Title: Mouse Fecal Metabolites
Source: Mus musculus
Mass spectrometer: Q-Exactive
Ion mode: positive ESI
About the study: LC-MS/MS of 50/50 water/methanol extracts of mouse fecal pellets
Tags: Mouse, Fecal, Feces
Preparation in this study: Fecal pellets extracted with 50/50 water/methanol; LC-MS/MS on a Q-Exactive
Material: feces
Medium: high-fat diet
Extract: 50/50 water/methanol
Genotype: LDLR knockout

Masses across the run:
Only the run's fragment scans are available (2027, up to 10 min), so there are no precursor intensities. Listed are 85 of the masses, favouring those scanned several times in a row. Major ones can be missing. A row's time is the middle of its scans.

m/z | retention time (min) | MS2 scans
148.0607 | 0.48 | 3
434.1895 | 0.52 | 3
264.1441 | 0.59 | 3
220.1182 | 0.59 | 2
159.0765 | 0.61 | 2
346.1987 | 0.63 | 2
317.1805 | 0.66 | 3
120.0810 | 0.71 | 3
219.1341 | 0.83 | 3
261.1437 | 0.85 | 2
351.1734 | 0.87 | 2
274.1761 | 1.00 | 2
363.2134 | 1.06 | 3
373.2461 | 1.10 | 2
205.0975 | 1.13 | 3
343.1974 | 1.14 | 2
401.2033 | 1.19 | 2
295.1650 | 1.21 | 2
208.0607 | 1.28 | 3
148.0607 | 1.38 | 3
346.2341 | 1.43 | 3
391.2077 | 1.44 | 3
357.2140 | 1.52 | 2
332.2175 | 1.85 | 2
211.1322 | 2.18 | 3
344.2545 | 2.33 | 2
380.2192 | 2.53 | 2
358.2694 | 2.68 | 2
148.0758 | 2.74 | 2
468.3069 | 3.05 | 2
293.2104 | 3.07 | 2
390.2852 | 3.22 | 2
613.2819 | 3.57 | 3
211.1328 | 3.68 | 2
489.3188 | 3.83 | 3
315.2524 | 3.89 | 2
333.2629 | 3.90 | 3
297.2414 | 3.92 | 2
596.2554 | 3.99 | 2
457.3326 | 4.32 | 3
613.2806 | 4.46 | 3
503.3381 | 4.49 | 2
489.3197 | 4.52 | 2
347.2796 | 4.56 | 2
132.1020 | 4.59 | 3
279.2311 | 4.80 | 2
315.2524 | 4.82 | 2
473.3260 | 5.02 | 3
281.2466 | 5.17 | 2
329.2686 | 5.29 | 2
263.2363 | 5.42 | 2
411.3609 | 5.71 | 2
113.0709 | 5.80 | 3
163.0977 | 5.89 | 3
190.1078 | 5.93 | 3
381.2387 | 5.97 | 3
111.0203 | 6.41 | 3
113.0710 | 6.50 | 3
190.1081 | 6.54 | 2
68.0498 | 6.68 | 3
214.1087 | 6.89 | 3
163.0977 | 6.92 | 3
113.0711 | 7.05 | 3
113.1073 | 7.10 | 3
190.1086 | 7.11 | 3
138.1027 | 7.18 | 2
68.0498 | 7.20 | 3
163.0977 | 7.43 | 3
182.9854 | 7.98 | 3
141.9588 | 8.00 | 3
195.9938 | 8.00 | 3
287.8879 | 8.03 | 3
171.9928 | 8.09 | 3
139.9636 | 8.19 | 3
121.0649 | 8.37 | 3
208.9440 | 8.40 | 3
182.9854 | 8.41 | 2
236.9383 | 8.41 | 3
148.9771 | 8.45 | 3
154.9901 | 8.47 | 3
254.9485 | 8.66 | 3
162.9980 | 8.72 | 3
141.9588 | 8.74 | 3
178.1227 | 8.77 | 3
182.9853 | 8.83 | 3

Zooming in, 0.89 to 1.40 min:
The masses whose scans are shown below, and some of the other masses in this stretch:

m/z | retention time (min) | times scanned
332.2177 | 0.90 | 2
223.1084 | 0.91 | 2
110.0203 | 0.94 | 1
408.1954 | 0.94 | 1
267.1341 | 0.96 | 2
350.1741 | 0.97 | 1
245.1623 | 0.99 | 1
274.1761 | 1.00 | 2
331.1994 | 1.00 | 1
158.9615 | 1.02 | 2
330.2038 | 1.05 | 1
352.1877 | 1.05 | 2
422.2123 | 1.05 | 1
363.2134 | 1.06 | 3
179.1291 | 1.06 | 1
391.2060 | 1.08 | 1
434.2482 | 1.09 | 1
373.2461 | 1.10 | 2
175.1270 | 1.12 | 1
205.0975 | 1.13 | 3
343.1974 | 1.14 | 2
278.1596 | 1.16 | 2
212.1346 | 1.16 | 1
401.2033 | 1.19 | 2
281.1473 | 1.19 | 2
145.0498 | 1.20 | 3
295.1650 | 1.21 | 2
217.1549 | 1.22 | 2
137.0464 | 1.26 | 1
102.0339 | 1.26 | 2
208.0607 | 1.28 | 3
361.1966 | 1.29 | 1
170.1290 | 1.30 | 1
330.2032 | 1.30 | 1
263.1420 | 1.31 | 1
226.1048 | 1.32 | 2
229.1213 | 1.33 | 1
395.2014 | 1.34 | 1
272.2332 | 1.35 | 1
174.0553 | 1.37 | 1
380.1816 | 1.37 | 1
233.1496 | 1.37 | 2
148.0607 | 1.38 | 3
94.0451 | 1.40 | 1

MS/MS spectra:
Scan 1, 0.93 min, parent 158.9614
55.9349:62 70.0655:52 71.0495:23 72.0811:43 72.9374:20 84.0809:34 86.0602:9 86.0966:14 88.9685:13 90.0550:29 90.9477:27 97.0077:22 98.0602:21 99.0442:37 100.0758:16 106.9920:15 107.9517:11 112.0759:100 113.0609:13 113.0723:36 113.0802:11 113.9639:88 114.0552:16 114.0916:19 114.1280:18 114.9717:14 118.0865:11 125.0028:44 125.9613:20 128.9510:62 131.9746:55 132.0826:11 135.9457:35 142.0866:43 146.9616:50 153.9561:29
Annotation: Likely salt cluster ion. (p = 0.96)

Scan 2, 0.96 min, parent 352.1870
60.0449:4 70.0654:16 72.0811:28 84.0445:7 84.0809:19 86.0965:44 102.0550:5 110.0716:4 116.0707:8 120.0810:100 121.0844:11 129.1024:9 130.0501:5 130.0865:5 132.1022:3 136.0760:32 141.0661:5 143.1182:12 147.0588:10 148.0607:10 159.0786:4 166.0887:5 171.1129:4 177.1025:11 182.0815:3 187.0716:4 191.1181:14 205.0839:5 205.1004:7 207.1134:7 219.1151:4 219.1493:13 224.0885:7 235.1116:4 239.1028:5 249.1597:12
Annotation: Ion C17H26N3O5+, likely [M+H]+ of C17H25N3O5; structure open. A better scan would help confirm this. (p = 0.87).
Peaks:
249.1597 C14H21N2O2+
239.1028 C11H15N2O4+
219.1493 C13H19N2O+
219.1151 C12H15N2O2+
207.1134 C11H15N2O2+
205.1004 C16H13+
191.1181 C11H15N2O+
187.0716 C7H11N2O4+
177.1025 C10H13N2O+
148.0607 C5H10NO4+
143.1182 C7H15N2O+
141.0661 C6H9N2O2+
136.0760 C8H10NO+
130.0865 C6H12NO2+
130.0501 C5H8NO3+
129.1024 C6H13N2O+
120.0810 C8H10N+
116.0707 C5H10NO2+
110.0716 C5H8N3+
102.0550 C4H8NO2+
86.0965 C5H12N+
84.0809 C5H10N+
84.0445 C4H6NO+
72.0811 C4H10N+
70.0654 C4H8N+

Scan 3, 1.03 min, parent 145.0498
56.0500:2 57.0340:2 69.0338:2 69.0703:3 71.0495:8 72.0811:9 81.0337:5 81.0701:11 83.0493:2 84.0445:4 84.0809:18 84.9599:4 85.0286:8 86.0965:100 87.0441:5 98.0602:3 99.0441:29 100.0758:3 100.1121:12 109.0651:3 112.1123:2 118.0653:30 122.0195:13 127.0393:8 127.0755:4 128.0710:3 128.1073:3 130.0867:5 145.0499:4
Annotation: Precursor loses CH2O2 to 99.0441. Low-mass fragments fit 85.0286 C4H5O2+.

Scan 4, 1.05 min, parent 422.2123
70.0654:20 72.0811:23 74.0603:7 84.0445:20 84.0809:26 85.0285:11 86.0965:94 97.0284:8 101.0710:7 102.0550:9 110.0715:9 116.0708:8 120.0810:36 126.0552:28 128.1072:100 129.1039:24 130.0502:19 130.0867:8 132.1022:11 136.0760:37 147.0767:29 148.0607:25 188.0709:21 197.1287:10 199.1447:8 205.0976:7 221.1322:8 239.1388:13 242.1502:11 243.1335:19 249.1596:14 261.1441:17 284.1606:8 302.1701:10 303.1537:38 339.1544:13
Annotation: Precursor loses C6H12O6 to 242.1502. Low-mass fragments fit 130.0502 C5H8NO3+, 120.0810 C8H10N+, 116.0708 C5H10NO2+, 102.0550 C4H8NO2+, 101.0710 C4H9N2O+, 86.0965 C5H12N+, 85.0285 C4H5O2+, 84.0809 C5H10N+, 84.0445 C4H6NO+, 74.0603 C3H8NO+, 72.0811 C4H10N+, 70.0654 C4H8N+. Commonly read as 120.0810 (phenylalanine immonium), 86.0965 (leucine or isoleucine immonium), 84.0809 (lysine or pipecolate immonium), though other structures fit.

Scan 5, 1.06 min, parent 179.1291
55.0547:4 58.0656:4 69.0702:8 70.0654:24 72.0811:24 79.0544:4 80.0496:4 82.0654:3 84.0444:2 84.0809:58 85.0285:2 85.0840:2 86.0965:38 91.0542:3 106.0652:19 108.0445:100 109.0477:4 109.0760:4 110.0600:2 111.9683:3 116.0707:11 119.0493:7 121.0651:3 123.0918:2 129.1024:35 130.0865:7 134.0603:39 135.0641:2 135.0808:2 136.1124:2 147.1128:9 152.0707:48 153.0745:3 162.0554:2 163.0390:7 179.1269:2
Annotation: Ion formula probably C9H15N4+. The call may need more than this one scan. (p = 0.71).
Peaks:
109.0760 C6H9N2+
106.0652 C7H8N+
86.0965 C5H12N+
84.0809 C5H10N+
80.0496 C5H6N+
79.0544 C6H7+
72.0811 C4H10N+
70.0654 C4H8N+
69.0702 C5H9+
55.0547 C4H7+

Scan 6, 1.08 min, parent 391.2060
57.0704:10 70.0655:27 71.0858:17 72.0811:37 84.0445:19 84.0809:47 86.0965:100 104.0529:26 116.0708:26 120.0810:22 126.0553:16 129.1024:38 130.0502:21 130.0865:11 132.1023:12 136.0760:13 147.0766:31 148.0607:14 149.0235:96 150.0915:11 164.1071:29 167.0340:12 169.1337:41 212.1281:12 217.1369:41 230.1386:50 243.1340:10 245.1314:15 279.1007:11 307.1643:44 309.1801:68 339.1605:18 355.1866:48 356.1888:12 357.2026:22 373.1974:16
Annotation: Ion C17H31N2O8+, likely [M+H]+ of C17H30N2O8; structure open. A better scan would help confirm this. (p = 0.83).
Peaks:
373.1974 C17H29N2O7+
355.1866 C17H27N2O6+
309.1801 C16H25N2O4+
307.1643 C16H23N2O4+
243.1340 C11H19N2O4+
230.1386 C11H20NO4+
212.1281 C11H18NO3+
169.1337 C9H17N2O+
167.0340 C8H7O4+
164.1071 C10H14NO+
150.0915 C9H12NO+
149.0235 C8H5O3+
148.0607 C5H10NO4+
147.0766 C5H11N2O3+
136.0760 C8H10NO+
132.1023 C6H14NO2+
130.0865 C6H12NO2+
130.0502 C5H8NO3+
129.1024 C6H13N2O+
126.0553 C6H8NO2+
120.0810 C8H10N+
116.0708 C5H10NO2+
86.0965 C5H12N+
84.0809 C5H10N+
84.0445 C4H6NO+
72.0811 C4H10N+
71.0858 C5H11+
70.0655 C4H8N+
57.0704 C4H9+

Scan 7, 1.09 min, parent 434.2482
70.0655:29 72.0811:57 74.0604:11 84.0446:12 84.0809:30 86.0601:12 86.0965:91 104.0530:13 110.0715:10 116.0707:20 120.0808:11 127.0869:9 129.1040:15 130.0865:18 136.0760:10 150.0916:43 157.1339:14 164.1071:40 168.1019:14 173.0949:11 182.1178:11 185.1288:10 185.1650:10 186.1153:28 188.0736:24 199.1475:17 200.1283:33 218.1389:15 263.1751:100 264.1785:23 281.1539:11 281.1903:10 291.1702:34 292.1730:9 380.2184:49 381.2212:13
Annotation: Precursor loses 3 H2O to 380.2184. Low-mass fragments fit 120.0808 C8H10N+, 116.0707 C5H10NO2+, 86.0965 C5H12N+, 86.0601 C4H8NO+, 84.0809 C5H10N+, 84.0446 C4H6NO+, 74.0604 C3H8NO+, 72.0811 C4H10N+, 70.0655 C4H8N+. Commonly read as 86.0965 (leucine or isoleucine immonium), 84.0809 (lysine or pipecolate immonium), 70.0655 (proline immonium), though other structures fit.

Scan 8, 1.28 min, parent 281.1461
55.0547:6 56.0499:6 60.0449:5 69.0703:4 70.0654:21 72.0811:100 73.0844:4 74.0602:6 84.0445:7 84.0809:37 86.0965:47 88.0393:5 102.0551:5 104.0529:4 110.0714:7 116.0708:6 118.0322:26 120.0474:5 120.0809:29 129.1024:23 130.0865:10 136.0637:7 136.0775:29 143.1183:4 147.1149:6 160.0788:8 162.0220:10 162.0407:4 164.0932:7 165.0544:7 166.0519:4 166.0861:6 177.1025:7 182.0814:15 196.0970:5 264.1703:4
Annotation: [M+H]+ of C14H20N2O4; probably Val-Tyr, CC(C)C(N)C(=O)NC(Cc1ccc(O)cc1)C(=O)O or a near isomer. (p = 0.78). Class: Carboxylic acids and derivatives.
Peaks:
196.0970 C10H14NO3+
182.0814 C9H12NO3+
177.1025 C10H13N2O+
166.0861 C9H12NO2+
165.0544 C9H9O3+
164.0932 C6H14NO4+
143.1183 C7H15N2O+
130.0865 C6H12NO2+
129.1024 C6H13N2O+
120.0809 C8H10N+
116.0708 C5H10NO2+
102.0551 C4H8NO2+
88.0393 C3H6NO2+
86.0965 C5H12N+
84.0809 C5H10N+
84.0445 C4H6NO+
74.0602 C3H8NO+
72.0811 C4H10N+
70.0654 C4H8N+
60.0449 C2H6NO+
56.0499 C3H6N+
55.0547 C4H7+
Chance of each structure for C14H20N2O4 [M+H]+:
42% Val-Tyr, CC(C)C(N)C(=O)NC(Cc1ccc(O)cc1)C(=O)O
58% not listed

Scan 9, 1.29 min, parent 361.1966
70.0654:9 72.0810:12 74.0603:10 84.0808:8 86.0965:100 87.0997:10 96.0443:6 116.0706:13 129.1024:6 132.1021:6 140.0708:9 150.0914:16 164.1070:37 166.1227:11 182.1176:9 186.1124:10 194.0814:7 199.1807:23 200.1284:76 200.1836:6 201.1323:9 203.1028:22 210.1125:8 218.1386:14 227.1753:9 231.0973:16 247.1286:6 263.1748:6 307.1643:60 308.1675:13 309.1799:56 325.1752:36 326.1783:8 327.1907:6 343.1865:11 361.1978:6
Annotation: Ion C16H29N2O7+, likely [M+H]+ of C16H28N2O7; structure open. (p = 0.82).
Peaks:
361.1978 C16H29N2O7+ precursor
343.1865 C16H27N2O6+
325.1752 C16H25N2O5+
307.1643 C16H23N2O4+
263.1748 C15H23N2O2+
247.1286 C10H19N2O5+
231.0973 C9H15N2O5+
227.1753 C12H23N2O2+
218.1386 C10H20NO4+
210.1125 C11H16NO3+
203.1028 C8H15N2O4+
200.1284 C10H18NO3+
199.1807 C11H23N2O+
194.0814 C10H12NO3+
186.1124 C9H16NO3+
182.1176 C10H16NO2+
166.1227 C10H16NO+
164.1070 C10H14NO+
150.0914 C9H12NO+
140.0708 C7H10NO2+
132.1021 C6H14NO2+
129.1024 C6H13N2O+
116.0706 C5H10NO2+
96.0443 C5H6NO+
86.0965 C5H12N+
84.0808 C5H10N+
74.0603 C3H8NO+
72.0810 C4H10N+
70.0654 C4H8N+

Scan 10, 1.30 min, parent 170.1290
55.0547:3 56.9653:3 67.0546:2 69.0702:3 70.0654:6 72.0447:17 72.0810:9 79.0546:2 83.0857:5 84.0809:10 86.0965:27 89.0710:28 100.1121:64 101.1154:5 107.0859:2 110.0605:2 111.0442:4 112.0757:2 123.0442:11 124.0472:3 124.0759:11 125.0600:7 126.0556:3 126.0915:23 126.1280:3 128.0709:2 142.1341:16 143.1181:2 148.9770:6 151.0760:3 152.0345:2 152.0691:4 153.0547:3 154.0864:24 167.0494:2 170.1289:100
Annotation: Ion formula probably C8H16N3O+. The call may need more than this one scan. (p = 0.71).
Peaks:
170.1289 C8H16N3O+ precursor
142.1341 C7H16N3+
126.0915 C7H12NO+
124.0759 C7H10NO+
100.1121 C6H14N+
89.0710 C3H9N2O+
86.0965 C5H12N+
84.0809 C5H10N+
83.0857 C6H11+
72.0810 C4H10N+
72.0447 C3H6NO+
70.0654 C4H8N+
69.0702 C5H9+
55.0547 C4H7+

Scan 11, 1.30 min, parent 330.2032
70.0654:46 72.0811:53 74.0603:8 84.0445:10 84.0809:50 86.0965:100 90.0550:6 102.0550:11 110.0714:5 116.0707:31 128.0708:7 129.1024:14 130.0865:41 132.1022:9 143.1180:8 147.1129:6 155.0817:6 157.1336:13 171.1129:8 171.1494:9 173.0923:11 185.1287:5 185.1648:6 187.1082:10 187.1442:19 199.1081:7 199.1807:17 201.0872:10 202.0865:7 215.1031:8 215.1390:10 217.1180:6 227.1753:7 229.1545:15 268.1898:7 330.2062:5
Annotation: Ion C15H28N3O5+, likely [M+H]+ of C15H27N3O5; structure open. (p = 0.84).
Peaks:
330.2062 C15H28N3O5+ precursor
229.1545 C11H21N2O3+
227.1753 C12H23N2O2+
217.1180 C9H17N2O4+
215.1390 C10H19N2O3+
215.1031 C9H15N2O4+
202.0865 C12H12NO2+
201.0872 C8H13N2O4+
199.1807 C11H23N2O+
199.1081 C9H15N2O3+
187.1442 C9H19N2O2+
187.1082 C8H15N2O3+
185.1648 C10H21N2O+
185.1287 C9H17N2O2+
173.0923 C7H13N2O3+
171.1494 C9H19N2O+
171.1129 C8H15N2O2+
157.1336 C8H17N2O+
155.0817 C7H11N2O2+
147.1129 C6H15N2O2+
143.1180 C7H15N2O+
132.1022 C6H14NO2+
130.0865 C6H12NO2+
129.1024 C6H13N2O+
128.0708 C6H10NO2+
116.0707 C5H10NO2+
110.0714 C5H8N3+
102.0550 C4H8NO2+
90.0550 C3H8NO2+
86.0965 C5H12N+
84.0809 C5H10N+
84.0445 C4H6NO+
74.0603 C3H8NO+
72.0811 C4H10N+
70.0654 C4H8N+

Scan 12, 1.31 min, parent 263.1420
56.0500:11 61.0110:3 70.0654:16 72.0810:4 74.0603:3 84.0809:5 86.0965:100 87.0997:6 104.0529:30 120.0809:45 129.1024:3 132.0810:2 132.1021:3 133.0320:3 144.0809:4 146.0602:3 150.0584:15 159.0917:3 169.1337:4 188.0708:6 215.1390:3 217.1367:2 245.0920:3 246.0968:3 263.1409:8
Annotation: Ion C11H23N2O3S+, likely [M+H]+ of C11H22N2O3S; structure open. (p = 0.92). Class: Carboxylic acids and derivatives.
Peaks:
263.1409 C11H23N2O3S+ precursor
150.0584 C5H12NO2S+
120.0809 C8H10N+
104.0529 C4H10NS+
86.0965 C5H12N+
84.0809 C5H10N+
72.0810 C4H10N+
70.0654 C4H8N+
56.0500 C3H6N+
Chance of each structure for C11H22N2O3S [M+H]+:
17% Leu-met, CSCCC(NC(=O)C(N)CC(C)C)C(=O)O
7% H-Ile-Met-OH, CCC(C)C(N)C(=O)NC(CCSC)C(=O)O
76% not listed

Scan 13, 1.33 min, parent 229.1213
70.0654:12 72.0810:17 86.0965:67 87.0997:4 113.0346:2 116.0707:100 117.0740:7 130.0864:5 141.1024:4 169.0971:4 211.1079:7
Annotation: Low-mass fragments fit 86.0965 C5H12N+, 72.0810 C4H10N+, 70.0654 C4H8N+. Commonly read as 86.0965 (leucine or isoleucine immonium), though other structures fit.

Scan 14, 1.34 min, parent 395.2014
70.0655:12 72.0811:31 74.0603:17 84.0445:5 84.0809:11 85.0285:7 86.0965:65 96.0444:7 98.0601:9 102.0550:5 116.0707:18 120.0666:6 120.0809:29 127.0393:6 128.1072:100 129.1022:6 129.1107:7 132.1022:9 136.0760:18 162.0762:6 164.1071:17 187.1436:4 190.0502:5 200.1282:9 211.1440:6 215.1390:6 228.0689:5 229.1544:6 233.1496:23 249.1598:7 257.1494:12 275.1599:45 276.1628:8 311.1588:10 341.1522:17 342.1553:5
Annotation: Ion formula probably C16H31N2O9+. (p = 0.64).
Peaks:
311.1588 C15H23N2O5+
275.1599 C12H23N2O5+
257.1494 C12H21N2O4+
249.1598 C14H21N2O2+
233.1496 C10H21N2O4+
229.1544 C11H21N2O3+
215.1390 C10H19N2O3+
211.1440 C11H19N2O2+
200.1282 C10H18NO3+
190.0502 C10H8NO3+
187.1436 C9H19N2O2+
164.1071 C10H14NO+
162.0762 C6H12NO4+
136.0760 C8H10NO+
132.1022 C6H14NO2+
129.1022 C6H13N2O+
128.1072 C7H14NO+
127.0393 C6H7O3+
120.0809 C8H10N+
120.0666 C4H10NO3+
116.0707 C5H10NO2+
102.0550 C4H8NO2+
98.0601 C5H8NO+
96.0444 C5H6NO+
86.0965 C5H12N+
85.0285 C4H5O2+
84.0809 C5H10N+
84.0445 C4H6NO+
74.0603 C3H8NO+
72.0811 C4H10N+
70.0655 C4H8N+

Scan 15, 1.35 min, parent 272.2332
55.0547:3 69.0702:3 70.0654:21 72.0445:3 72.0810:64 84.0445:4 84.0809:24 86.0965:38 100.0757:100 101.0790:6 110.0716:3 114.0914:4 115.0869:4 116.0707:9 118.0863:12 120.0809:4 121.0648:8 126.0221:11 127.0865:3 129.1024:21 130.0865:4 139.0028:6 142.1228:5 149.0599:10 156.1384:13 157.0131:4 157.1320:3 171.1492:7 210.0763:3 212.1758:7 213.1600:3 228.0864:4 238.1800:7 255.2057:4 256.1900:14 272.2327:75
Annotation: Ion C14H30N3O2+, likely [M+H]+ of C14H29N3O2; structure open. (p = 0.87).
Peaks:
272.2327 C14H30N3O2+ precursor
212.1758 C11H22N3O+
171.1492 C9H19N2O+
156.1384 C9H18NO+
149.0599 C9H9O2+
142.1228 C8H16NO+
130.0865 C6H12NO2+
129.1024 C6H13N2O+
121.0648 C8H9O+
118.0863 C5H12NO2+
116.0707 C5H10NO2+
115.0869 C5H11N2O+
100.0757 C5H10NO+
86.0965 C5H12N+
84.0809 C5H10N+
84.0445 C4H6NO+
72.0810 C4H10N+
70.0654 C4H8N+

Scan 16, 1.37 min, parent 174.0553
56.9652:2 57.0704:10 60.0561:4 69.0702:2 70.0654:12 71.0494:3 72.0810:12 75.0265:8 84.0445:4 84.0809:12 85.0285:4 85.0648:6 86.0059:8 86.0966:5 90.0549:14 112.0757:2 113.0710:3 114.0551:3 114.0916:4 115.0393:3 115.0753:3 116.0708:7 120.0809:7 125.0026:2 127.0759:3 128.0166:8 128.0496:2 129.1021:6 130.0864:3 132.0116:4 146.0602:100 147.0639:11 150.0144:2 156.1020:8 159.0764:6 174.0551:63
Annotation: Ion C10H8NO2+, likely [M+H]+ of C10H7NO2; structure open. (p = 0.86).
Peaks:
174.0551 C10H8NO2+ precursor
146.0602 C9H8NO+

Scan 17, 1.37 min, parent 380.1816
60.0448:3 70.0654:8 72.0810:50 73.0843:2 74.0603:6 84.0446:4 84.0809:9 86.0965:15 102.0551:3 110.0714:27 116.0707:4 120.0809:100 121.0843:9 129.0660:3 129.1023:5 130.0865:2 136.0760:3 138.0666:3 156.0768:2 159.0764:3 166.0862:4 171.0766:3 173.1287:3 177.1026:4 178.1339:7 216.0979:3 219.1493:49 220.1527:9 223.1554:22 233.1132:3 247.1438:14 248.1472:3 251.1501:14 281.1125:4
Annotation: Tentatively Val-Phe-Asp, CC(C)C(N)C(=O)NC(Cc1ccccc1)C(=O)NC(CC(=O)O)C(=O)O or a related isomer (C18H25N3O6, [M+H]+). (p = 0.70). Class: Polypeptides.
Peaks:
247.1438 C14H19N2O2+
219.1493 C13H19N2O+
178.1339 C10H16N3+
177.1026 C10H13N2O+
166.0862 C9H12NO2+
129.1023 C6H13N2O+
120.0809 C8H10N+
116.0707 C5H10NO2+
110.0714 C5H8N3+
86.0965 C5H12N+
84.0809 C5H10N+
74.0603 C3H8NO+
72.0810 C4H10N+
70.0654 C4H8N+

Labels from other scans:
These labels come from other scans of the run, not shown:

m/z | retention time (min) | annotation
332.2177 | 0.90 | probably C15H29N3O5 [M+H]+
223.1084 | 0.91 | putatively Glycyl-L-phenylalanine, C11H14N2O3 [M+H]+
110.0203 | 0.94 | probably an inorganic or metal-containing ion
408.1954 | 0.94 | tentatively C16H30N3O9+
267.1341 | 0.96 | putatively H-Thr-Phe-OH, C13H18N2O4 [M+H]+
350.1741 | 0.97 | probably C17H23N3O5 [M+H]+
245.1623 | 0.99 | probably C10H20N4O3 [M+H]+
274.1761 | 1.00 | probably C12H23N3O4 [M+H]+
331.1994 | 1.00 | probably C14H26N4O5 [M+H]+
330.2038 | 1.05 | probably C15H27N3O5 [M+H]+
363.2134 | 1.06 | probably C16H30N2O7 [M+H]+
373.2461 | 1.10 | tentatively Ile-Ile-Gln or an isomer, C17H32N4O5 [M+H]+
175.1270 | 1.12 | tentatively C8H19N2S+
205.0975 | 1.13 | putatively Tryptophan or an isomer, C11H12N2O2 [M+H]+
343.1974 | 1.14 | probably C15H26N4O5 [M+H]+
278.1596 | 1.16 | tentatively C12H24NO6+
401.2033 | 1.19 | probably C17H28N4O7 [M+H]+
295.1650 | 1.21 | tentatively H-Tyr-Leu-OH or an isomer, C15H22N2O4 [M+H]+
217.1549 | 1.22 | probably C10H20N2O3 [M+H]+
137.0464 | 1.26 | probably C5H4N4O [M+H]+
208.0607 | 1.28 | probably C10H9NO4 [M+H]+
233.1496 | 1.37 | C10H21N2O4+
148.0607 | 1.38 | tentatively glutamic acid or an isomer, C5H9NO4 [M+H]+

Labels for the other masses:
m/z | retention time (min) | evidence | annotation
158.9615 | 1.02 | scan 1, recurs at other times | probably a salt cluster ion (perhaps background, or a peak's tail)
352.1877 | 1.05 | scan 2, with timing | probably C17H25N3O5 [M+H]+, though it may just be [M+Na]+ of the molecule that gives 330.2038 (C15H27N3O5)
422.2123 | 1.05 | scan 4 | no label
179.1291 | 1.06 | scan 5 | tentatively C9H15N4+
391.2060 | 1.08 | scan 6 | probably C17H30N2O8 [M+H]+
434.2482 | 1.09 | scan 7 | no label
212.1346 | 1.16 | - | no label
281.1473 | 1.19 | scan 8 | likely Val-Tyr or an isomer, C14H20N2O4 [M+H]+
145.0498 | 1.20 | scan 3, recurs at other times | no label (perhaps background, or a peak's tail)
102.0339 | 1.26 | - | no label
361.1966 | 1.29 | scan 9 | probably C16H28N2O7 [M+H]+
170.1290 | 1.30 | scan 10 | tentatively C8H16N3O+
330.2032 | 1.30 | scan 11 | probably C15H27N3O5 [M+H]+
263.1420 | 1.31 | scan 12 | probably C11H22N2O3S [M+H]+
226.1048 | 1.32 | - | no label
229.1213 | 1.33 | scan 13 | no label
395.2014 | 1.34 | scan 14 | tentatively C16H31N2O9+
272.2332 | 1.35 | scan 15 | probably C14H29N3O2 [M+H]+
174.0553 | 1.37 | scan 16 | probably C10H7NO2 [M+H]+
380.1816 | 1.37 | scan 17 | tentatively Val-Phe-Asp or an isomer, C18H25N3O6 [M+H]+
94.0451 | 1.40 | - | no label